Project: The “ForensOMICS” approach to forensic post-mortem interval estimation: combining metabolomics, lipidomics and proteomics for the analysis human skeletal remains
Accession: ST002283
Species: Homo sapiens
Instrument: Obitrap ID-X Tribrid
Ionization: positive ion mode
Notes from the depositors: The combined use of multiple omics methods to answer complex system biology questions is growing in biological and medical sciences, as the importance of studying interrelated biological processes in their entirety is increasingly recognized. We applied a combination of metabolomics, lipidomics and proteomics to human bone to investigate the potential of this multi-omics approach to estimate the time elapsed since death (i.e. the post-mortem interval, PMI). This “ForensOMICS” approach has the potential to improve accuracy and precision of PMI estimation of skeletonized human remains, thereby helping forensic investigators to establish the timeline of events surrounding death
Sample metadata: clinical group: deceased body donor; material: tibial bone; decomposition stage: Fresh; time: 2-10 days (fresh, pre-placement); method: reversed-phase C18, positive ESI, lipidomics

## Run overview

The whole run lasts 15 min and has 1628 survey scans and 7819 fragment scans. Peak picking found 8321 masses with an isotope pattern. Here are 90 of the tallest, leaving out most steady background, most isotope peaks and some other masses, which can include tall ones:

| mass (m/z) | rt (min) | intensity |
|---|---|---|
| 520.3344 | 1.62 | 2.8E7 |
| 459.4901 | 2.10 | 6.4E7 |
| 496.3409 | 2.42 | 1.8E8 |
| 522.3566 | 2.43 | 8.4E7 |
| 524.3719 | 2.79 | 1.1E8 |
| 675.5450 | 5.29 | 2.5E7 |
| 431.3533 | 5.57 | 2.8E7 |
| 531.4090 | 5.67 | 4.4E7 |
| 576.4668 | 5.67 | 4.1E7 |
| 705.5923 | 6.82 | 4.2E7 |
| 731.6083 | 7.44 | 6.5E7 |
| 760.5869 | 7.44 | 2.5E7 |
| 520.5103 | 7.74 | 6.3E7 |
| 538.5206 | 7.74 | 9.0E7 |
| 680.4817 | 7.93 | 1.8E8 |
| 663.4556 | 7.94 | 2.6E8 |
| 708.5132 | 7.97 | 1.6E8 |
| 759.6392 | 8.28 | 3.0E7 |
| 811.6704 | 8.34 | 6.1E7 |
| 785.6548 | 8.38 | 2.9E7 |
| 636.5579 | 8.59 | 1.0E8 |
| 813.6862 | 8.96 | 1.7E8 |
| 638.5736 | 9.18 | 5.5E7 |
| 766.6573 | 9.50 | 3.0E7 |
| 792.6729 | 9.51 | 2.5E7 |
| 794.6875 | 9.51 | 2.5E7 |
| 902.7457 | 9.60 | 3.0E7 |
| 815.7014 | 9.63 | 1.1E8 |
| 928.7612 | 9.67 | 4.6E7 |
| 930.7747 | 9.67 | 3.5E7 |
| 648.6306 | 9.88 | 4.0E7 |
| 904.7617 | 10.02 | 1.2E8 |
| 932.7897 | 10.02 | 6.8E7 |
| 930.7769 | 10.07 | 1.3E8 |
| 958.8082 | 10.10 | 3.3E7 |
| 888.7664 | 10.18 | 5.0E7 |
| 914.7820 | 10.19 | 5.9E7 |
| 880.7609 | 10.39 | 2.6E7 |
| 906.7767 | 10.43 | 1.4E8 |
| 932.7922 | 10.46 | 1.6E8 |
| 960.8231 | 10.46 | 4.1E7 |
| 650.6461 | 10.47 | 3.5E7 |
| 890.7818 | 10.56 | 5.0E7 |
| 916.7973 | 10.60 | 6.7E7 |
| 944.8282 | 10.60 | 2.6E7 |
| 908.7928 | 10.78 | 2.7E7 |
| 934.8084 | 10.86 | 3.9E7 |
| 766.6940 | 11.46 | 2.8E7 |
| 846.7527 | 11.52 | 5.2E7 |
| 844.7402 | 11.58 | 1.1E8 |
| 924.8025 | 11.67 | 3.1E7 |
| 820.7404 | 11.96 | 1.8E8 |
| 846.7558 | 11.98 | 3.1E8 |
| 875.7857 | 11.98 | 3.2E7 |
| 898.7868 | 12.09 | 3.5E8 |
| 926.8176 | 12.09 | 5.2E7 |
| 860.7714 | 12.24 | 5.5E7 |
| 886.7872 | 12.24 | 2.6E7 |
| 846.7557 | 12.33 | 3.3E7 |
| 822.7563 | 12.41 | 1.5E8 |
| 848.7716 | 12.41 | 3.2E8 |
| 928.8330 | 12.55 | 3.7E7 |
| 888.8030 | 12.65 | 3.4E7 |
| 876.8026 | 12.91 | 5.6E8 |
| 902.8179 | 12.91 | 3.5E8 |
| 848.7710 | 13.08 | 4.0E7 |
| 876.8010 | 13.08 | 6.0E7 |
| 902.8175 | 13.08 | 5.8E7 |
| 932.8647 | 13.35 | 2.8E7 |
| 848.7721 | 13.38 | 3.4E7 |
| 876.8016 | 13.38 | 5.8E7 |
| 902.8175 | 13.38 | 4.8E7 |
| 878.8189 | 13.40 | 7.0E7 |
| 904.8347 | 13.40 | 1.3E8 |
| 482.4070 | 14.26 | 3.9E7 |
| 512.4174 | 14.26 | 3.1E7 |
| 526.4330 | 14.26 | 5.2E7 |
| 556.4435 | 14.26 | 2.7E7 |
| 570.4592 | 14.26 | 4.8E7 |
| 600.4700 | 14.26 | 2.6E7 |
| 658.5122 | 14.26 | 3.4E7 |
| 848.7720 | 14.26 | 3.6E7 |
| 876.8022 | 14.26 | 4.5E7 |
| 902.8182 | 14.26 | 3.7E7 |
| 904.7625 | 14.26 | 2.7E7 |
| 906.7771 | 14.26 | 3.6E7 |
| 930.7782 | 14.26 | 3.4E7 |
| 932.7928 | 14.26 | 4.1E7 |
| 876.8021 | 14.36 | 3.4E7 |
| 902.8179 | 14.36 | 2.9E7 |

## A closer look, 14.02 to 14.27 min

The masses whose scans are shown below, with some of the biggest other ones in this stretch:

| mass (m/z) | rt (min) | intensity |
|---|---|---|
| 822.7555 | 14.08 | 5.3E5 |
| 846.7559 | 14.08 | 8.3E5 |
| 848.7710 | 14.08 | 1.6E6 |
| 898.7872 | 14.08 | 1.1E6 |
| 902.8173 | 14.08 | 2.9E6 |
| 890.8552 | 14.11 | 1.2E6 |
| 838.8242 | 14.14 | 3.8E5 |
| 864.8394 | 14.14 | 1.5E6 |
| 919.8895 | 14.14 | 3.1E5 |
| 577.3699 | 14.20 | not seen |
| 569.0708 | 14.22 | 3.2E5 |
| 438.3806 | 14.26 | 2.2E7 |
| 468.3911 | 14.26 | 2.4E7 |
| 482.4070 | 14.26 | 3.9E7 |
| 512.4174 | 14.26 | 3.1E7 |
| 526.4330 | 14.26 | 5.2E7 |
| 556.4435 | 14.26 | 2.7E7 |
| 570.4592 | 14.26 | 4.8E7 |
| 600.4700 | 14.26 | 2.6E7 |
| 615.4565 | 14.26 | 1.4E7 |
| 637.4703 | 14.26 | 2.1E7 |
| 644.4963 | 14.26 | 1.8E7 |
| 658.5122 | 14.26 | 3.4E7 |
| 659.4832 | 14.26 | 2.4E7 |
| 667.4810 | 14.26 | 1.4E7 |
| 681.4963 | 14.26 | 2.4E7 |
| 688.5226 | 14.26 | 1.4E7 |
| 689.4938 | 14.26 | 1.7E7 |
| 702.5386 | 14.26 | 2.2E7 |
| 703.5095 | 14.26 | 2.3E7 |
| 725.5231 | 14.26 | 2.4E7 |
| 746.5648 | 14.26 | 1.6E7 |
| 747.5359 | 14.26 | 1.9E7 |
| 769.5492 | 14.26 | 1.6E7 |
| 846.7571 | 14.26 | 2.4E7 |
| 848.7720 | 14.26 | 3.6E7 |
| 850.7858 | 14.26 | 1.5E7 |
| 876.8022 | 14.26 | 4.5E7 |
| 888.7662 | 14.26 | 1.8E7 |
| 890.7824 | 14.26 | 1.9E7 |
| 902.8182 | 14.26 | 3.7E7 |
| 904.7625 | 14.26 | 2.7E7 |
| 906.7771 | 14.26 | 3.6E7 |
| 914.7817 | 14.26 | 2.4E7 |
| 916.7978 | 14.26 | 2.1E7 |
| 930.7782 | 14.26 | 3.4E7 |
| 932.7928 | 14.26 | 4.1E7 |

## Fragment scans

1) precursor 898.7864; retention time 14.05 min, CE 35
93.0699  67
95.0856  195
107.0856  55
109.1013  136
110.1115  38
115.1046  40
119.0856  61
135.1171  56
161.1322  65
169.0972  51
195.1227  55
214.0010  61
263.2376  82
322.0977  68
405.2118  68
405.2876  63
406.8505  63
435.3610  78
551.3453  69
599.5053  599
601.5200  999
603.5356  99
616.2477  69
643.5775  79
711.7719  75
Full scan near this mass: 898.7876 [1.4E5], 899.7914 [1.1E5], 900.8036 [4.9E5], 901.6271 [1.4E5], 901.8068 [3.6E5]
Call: Ion C57H104NO6+, likely [M+NH4]+ of C57H100O6; structure open. Class: Glycerolipids.
Annotated peaks: 93.0699 C7H9+; 95.0856 C7H11+; 107.0856 C8H11+; 109.1013 C8H13+; 119.0856 C9H11+; 135.1171 C10H15+; 161.1322 C12H17+; 195.1227 C8H19O5+; 263.2376 C18H31O+; 435.3610 C31H47O+; 599.5053 C39H67O4+; 601.5200 C39H69O4+; 603.5356 C39H71O4+; 711.7719 C51H99+

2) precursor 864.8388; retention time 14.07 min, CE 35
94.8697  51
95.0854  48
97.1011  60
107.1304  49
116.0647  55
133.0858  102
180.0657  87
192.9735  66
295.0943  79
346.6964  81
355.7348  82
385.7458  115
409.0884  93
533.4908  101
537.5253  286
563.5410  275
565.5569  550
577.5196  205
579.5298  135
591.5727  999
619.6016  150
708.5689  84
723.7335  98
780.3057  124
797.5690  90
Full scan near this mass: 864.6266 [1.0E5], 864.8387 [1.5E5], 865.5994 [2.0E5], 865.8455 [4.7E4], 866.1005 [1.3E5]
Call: Tentative composition C55H110NO5+.
Annotated peaks: 95.0854 C7H11+; 97.1011 C7H13+; 537.5253 C35H69O3+; 563.5410 C37H71O3+; 565.5569 C37H73O3+; 591.5727 C39H75O3+; 619.6016 C41H79O3+

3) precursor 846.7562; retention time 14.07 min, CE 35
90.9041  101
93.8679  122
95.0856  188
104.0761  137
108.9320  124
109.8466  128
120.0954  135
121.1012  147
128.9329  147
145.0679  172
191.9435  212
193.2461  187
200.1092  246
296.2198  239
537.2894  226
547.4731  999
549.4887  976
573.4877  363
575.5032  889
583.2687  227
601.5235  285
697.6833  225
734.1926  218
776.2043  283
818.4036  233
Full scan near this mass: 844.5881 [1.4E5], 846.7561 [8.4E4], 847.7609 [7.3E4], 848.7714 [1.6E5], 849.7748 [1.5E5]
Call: Level 3: TG 50:3 | C53H96O6 | [M+NH4]+. Only the total of carbons and double bonds is known.
Annotated peaks: 95.0856 C7H11+; 121.1012 C9H13+; 547.4731 C35H63O4+; 549.4887 C35H65O4+; 573.4877 C37H65O4+; 575.5032 C37H67O4+; 697.6833 C48H89O2+

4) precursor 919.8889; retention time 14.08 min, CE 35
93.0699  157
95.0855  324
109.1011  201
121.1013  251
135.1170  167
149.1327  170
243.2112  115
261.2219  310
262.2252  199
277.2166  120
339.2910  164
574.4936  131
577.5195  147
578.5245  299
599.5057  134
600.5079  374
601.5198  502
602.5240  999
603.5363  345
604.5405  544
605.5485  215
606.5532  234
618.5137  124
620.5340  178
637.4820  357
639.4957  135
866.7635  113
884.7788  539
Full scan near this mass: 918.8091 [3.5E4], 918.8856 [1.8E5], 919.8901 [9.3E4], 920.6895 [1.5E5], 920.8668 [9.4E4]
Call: Tentative composition C59H116NO5+. The selected precursor is its M+1 isotope peak.

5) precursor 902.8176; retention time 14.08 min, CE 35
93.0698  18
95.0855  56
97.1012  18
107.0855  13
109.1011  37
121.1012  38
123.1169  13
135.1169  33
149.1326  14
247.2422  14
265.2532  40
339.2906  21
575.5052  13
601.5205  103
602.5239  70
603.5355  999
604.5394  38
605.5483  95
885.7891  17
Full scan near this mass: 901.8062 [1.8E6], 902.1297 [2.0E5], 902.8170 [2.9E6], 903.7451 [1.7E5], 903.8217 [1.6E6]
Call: Level 3: TG 54:3 | C57H104O6 | [M+NH4]+.
Annotated peaks: 95.0855 C7H11+; 601.5205 C39H69O4+; 603.5355 C39H71O4+; 605.5483 C39H73O4+

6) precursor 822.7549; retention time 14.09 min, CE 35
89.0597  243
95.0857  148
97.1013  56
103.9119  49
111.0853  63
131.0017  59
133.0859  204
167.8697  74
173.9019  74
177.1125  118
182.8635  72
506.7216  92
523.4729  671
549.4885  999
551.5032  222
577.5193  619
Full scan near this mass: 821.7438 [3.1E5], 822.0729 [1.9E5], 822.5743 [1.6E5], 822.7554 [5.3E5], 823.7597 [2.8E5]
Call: Level 3: TG 48:1 | C51H96O6 | [M+NH4]+.
Annotated peaks: 95.0857 C7H11+; 97.1013 C7H13+; 523.4729 C33H63O4+; 549.4885 C35H65O4+; 551.5032 C35H67O4+; 577.5193 C37H69O4+

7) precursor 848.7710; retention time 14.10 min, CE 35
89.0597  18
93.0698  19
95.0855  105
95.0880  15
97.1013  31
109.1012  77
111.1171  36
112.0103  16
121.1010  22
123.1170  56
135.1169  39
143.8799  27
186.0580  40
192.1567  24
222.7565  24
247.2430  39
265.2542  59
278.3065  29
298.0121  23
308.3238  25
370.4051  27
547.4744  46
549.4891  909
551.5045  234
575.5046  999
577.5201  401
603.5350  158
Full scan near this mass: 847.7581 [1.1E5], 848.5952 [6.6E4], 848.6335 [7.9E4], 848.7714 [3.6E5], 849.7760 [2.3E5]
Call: triacylglycerol; TG 50:2; C53H98O6; [M+NH4]+. Sum composition; the individual chains are not resolved.
Annotated peaks: 95.0855 C7H11+; 109.1012 C8H13+; 123.1170 C9H15+; 547.4744 C35H63O4+; 549.4891 C35H65O4+; 551.5045 C35H67O4+; 575.5046 C37H67O4+; 577.5201 C37H69O4+; 603.5350 C39H71O4+

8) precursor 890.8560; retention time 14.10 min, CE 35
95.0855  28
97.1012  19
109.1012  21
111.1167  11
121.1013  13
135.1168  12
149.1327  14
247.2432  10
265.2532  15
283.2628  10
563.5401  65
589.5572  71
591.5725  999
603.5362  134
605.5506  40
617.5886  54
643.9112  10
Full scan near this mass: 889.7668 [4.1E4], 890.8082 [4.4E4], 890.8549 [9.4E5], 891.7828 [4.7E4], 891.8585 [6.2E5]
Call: Ion C57H112NO5+, likely [M+NH4]+ of C57H108O5; structure open.
Annotated peaks: 563.5401 C37H71O3+; 589.5572 C39H73O3+; 591.5725 C39H75O3+; 617.5886 C41H77O3+

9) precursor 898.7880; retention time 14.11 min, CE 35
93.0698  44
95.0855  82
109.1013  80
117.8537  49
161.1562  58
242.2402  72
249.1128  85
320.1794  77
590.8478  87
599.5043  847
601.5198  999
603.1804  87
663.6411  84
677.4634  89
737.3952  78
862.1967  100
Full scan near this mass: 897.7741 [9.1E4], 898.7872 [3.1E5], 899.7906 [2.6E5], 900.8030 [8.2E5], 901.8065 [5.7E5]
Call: Ion C57H104NO6+, likely [M+NH4]+ of C57H100O6; structure open. Class: Glycerolipids.
Annotated peaks: 93.0698 C7H9+; 95.0855 C7H11+; 109.1013 C8H13+; 249.1128 C14H17O4+; 599.5043 C39H67O4+; 601.5198 C39H69O4+

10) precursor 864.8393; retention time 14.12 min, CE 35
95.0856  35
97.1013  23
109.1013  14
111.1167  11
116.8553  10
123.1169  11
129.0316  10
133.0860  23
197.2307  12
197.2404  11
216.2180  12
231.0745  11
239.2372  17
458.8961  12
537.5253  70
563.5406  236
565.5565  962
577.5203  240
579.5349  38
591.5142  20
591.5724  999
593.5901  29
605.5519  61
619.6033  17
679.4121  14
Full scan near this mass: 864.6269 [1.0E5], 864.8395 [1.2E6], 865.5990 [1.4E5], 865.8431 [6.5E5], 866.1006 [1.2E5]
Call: Tentative composition C55H110NO5+.
Annotated peaks: 537.5253 C35H69O3+; 563.5406 C37H71O3+; 565.5565 C37H73O3+; 591.5724 C39H75O3+

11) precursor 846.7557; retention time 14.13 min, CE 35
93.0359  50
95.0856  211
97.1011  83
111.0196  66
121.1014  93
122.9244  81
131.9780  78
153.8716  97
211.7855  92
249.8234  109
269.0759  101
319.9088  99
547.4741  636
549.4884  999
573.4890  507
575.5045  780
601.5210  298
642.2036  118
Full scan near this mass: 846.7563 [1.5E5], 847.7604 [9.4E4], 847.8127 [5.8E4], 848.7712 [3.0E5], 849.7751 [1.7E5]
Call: Lipid: TG 50:3 (C53H96O6, [M+NH4]+). Only the total of carbons and double bonds is known.
Annotated peaks: 95.0856 C7H11+; 97.1011 C7H13+; 121.1014 C9H13+; 547.4741 C35H63O4+; 549.4884 C35H65O4+; 573.4890 C37H65O4+; 575.5045 C37H67O4+; 601.5210 C39H69O4+

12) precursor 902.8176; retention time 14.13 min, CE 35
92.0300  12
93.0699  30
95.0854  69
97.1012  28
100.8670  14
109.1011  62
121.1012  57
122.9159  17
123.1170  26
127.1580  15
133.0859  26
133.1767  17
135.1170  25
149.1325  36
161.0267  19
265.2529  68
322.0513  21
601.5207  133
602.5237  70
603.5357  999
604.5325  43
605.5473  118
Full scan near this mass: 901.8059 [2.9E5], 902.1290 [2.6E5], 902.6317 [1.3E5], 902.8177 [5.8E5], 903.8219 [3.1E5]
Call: Lipid: TG 54:3 (C57H104O6, [M+NH4]+).
Annotated peaks: 95.0854 C7H11+; 109.1011 C8H13+; 121.1012 C9H13+; 265.2529 C18H33O+; 601.5207 C39H69O4+; 603.5357 C39H71O4+; 604.5325 C38H70NO4+

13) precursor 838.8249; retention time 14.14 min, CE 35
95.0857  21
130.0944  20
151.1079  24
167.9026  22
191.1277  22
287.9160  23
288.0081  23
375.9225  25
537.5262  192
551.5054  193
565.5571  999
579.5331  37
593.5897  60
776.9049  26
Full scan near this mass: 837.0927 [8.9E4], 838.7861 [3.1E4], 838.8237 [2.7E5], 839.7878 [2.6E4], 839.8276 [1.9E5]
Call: Tentative composition C53H108NO5+.
Annotated peaks: 537.5262 C35H69O3+; 565.5571 C37H73O3+

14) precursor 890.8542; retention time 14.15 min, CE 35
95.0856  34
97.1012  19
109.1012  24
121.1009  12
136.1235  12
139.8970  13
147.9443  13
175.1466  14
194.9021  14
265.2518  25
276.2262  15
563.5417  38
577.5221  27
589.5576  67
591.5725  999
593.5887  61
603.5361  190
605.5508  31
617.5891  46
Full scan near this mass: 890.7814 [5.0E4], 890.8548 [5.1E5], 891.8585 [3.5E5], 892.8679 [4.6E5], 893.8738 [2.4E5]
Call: Ion C57H112NO5+, likely [M+NH4]+ of C57H108O5; structure open. Class: Glycerolipids.
Annotated peaks: 589.5576 C39H73O3+; 591.5725 C39H75O3+; 593.5887 C39H77O3+; 617.5891 C41H77O3+

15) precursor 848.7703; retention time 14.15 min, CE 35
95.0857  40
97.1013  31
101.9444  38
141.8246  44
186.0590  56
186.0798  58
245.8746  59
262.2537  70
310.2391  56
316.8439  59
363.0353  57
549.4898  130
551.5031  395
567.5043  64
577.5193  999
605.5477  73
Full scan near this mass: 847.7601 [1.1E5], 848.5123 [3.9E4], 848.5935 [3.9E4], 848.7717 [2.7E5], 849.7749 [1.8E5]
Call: Tentative composition C53H102NO6+.
Annotated peaks: 95.0857 C7H11+; 262.2537 C18H32N+; 310.2391 C18H32NO3+; 549.4898 C35H65O4+; 551.5031 C35H67O4+; 577.5193 C37H69O4+

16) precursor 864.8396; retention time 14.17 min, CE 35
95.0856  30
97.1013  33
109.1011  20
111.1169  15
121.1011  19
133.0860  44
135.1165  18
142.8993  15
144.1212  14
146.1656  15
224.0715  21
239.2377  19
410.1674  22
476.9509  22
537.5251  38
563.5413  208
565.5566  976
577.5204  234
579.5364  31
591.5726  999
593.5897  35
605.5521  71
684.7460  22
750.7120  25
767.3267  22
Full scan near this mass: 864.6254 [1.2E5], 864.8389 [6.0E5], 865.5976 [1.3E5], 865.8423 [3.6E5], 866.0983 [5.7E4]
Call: Tentative composition C55H110NO5+.
Annotated peaks: 563.5413 C37H71O3+; 565.5566 C37H73O3+; 591.5726 C39H75O3+

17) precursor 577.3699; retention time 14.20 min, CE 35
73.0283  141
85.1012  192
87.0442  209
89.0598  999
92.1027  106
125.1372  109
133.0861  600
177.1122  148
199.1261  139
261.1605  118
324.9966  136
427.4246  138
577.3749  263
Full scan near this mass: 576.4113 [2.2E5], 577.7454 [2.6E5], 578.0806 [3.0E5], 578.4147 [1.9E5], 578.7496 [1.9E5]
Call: Candidate ion formulas, none certain: C28H53N2O10+ 0.35. Small ions: 89.0598 C4H9O2+, 87.0442 C4H7O2+, 85.1012 C6H13+, 73.0283 C3H5O2+.

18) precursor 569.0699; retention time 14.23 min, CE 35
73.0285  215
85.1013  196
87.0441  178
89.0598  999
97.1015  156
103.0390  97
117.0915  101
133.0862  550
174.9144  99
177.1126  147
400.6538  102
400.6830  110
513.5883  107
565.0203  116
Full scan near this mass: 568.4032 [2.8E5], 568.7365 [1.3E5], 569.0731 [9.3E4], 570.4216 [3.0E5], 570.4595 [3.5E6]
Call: Candidate ion formulas, none certain: C28H18NaO12+ 0.62; C24H22ClO14+ 0.10. Top candidate: [M+Na]+ of C28H18O12. Assuming C28H18NaO12+: assigned product ions: 103.0390 C4H7O3+, 87.0441 C4H7O2+, 73.0285 C3H5O2+. The spectrum may be mixed.

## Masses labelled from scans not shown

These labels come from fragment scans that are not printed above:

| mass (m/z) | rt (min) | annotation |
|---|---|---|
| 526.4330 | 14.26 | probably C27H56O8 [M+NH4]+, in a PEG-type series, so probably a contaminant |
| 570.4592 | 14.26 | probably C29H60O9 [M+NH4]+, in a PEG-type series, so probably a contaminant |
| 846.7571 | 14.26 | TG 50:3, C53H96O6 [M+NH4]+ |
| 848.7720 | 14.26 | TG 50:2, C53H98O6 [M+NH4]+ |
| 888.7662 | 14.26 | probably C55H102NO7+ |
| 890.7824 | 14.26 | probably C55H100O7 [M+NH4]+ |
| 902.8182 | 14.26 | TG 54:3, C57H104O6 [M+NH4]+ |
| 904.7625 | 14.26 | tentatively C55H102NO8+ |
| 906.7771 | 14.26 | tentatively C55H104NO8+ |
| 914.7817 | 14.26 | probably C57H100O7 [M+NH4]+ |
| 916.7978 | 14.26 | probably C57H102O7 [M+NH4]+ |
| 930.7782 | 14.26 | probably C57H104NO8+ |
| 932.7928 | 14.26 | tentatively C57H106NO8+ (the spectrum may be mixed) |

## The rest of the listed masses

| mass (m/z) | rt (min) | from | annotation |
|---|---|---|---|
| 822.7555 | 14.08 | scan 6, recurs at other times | TG 48:1, C51H96O6 [M+NH4]+ (perhaps background, or a peak's tail) |
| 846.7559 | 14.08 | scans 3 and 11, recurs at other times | TG 50:3, C53H96O6 [M+NH4]+ (perhaps background, or a peak's tail) |
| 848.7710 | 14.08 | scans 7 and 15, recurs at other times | TG 50:2, C53H98O6 [M+NH4]+ (perhaps background, or a peak's tail) |
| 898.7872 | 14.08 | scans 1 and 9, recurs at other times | probably C57H100O6 [M+NH4]+ (perhaps background, or a peak's tail) |
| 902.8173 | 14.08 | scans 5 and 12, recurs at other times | TG 54:3, C57H104O6 [M+NH4]+ (perhaps background, or a peak's tail) |
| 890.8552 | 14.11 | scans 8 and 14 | probably C57H108O5 [M+NH4]+ |
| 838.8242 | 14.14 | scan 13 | tentatively C53H108NO5+ |
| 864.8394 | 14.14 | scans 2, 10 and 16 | tentatively C55H110NO5+ |
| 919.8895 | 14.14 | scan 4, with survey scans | probably an isotope peak of 918.8857 |
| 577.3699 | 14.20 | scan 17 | unknown |
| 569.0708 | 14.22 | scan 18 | unknown |
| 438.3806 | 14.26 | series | probably a PEG-type polymer or detergent, one of a series 44.026 Da apart in neutral mass |
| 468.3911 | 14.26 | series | probably a PEG-type polymer or detergent, one of a series 44.026 Da apart in neutral mass |
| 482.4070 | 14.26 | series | probably a PEG-type polymer or detergent, one of a series 44.026 Da apart in neutral mass |
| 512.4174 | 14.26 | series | probably a PEG-type polymer or detergent, one of a series 44.026 Da apart in neutral mass |
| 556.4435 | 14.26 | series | probably a PEG-type polymer or detergent, one of a series 44.026 Da apart in neutral mass |
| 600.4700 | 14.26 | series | probably a PEG-type polymer or detergent, one of a series 44.026 Da apart in neutral mass |
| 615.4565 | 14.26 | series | probably a PEG-type polymer or detergent, one of a series 44.026 Da apart in neutral mass |
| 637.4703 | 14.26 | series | probably a PEG-type polymer or detergent, one of a series 44.026 Da apart in neutral mass |
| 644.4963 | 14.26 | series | probably a PEG-type polymer or detergent, one of a series 44.026 Da apart in neutral mass |
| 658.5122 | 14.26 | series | probably a PEG-type polymer or detergent, one of a series 44.026 Da apart in neutral mass |
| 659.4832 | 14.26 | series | probably a PEG-type polymer or detergent, one of a series 44.026 Da apart in neutral mass |
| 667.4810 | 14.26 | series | probably a PEG-type polymer or detergent, one of a series 44.026 Da apart in neutral mass |
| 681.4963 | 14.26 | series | probably a PEG-type polymer or detergent, one of a series 44.026 Da apart in neutral mass |
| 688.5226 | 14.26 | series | probably a PEG-type polymer or detergent, one of a series 44.026 Da apart in neutral mass |
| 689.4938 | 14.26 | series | probably a PEG-type polymer or detergent, one of a series 44.026 Da apart in neutral mass |
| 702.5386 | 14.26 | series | probably a PEG-type polymer or detergent, one of a series 44.026 Da apart in neutral mass |
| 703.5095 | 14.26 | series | probably a PEG-type polymer or detergent, one of a series 44.026 Da apart in neutral mass |
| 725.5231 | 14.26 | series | probably a PEG-type polymer or detergent, one of a series 44.026 Da apart in neutral mass |
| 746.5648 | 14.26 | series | probably a PEG-type polymer or detergent, one of a series 44.026 Da apart in neutral mass |
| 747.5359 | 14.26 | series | probably a PEG-type polymer or detergent, one of a series 44.026 Da apart in neutral mass |
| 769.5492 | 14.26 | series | probably a PEG-type polymer or detergent, one of a series 44.026 Da apart in neutral mass |
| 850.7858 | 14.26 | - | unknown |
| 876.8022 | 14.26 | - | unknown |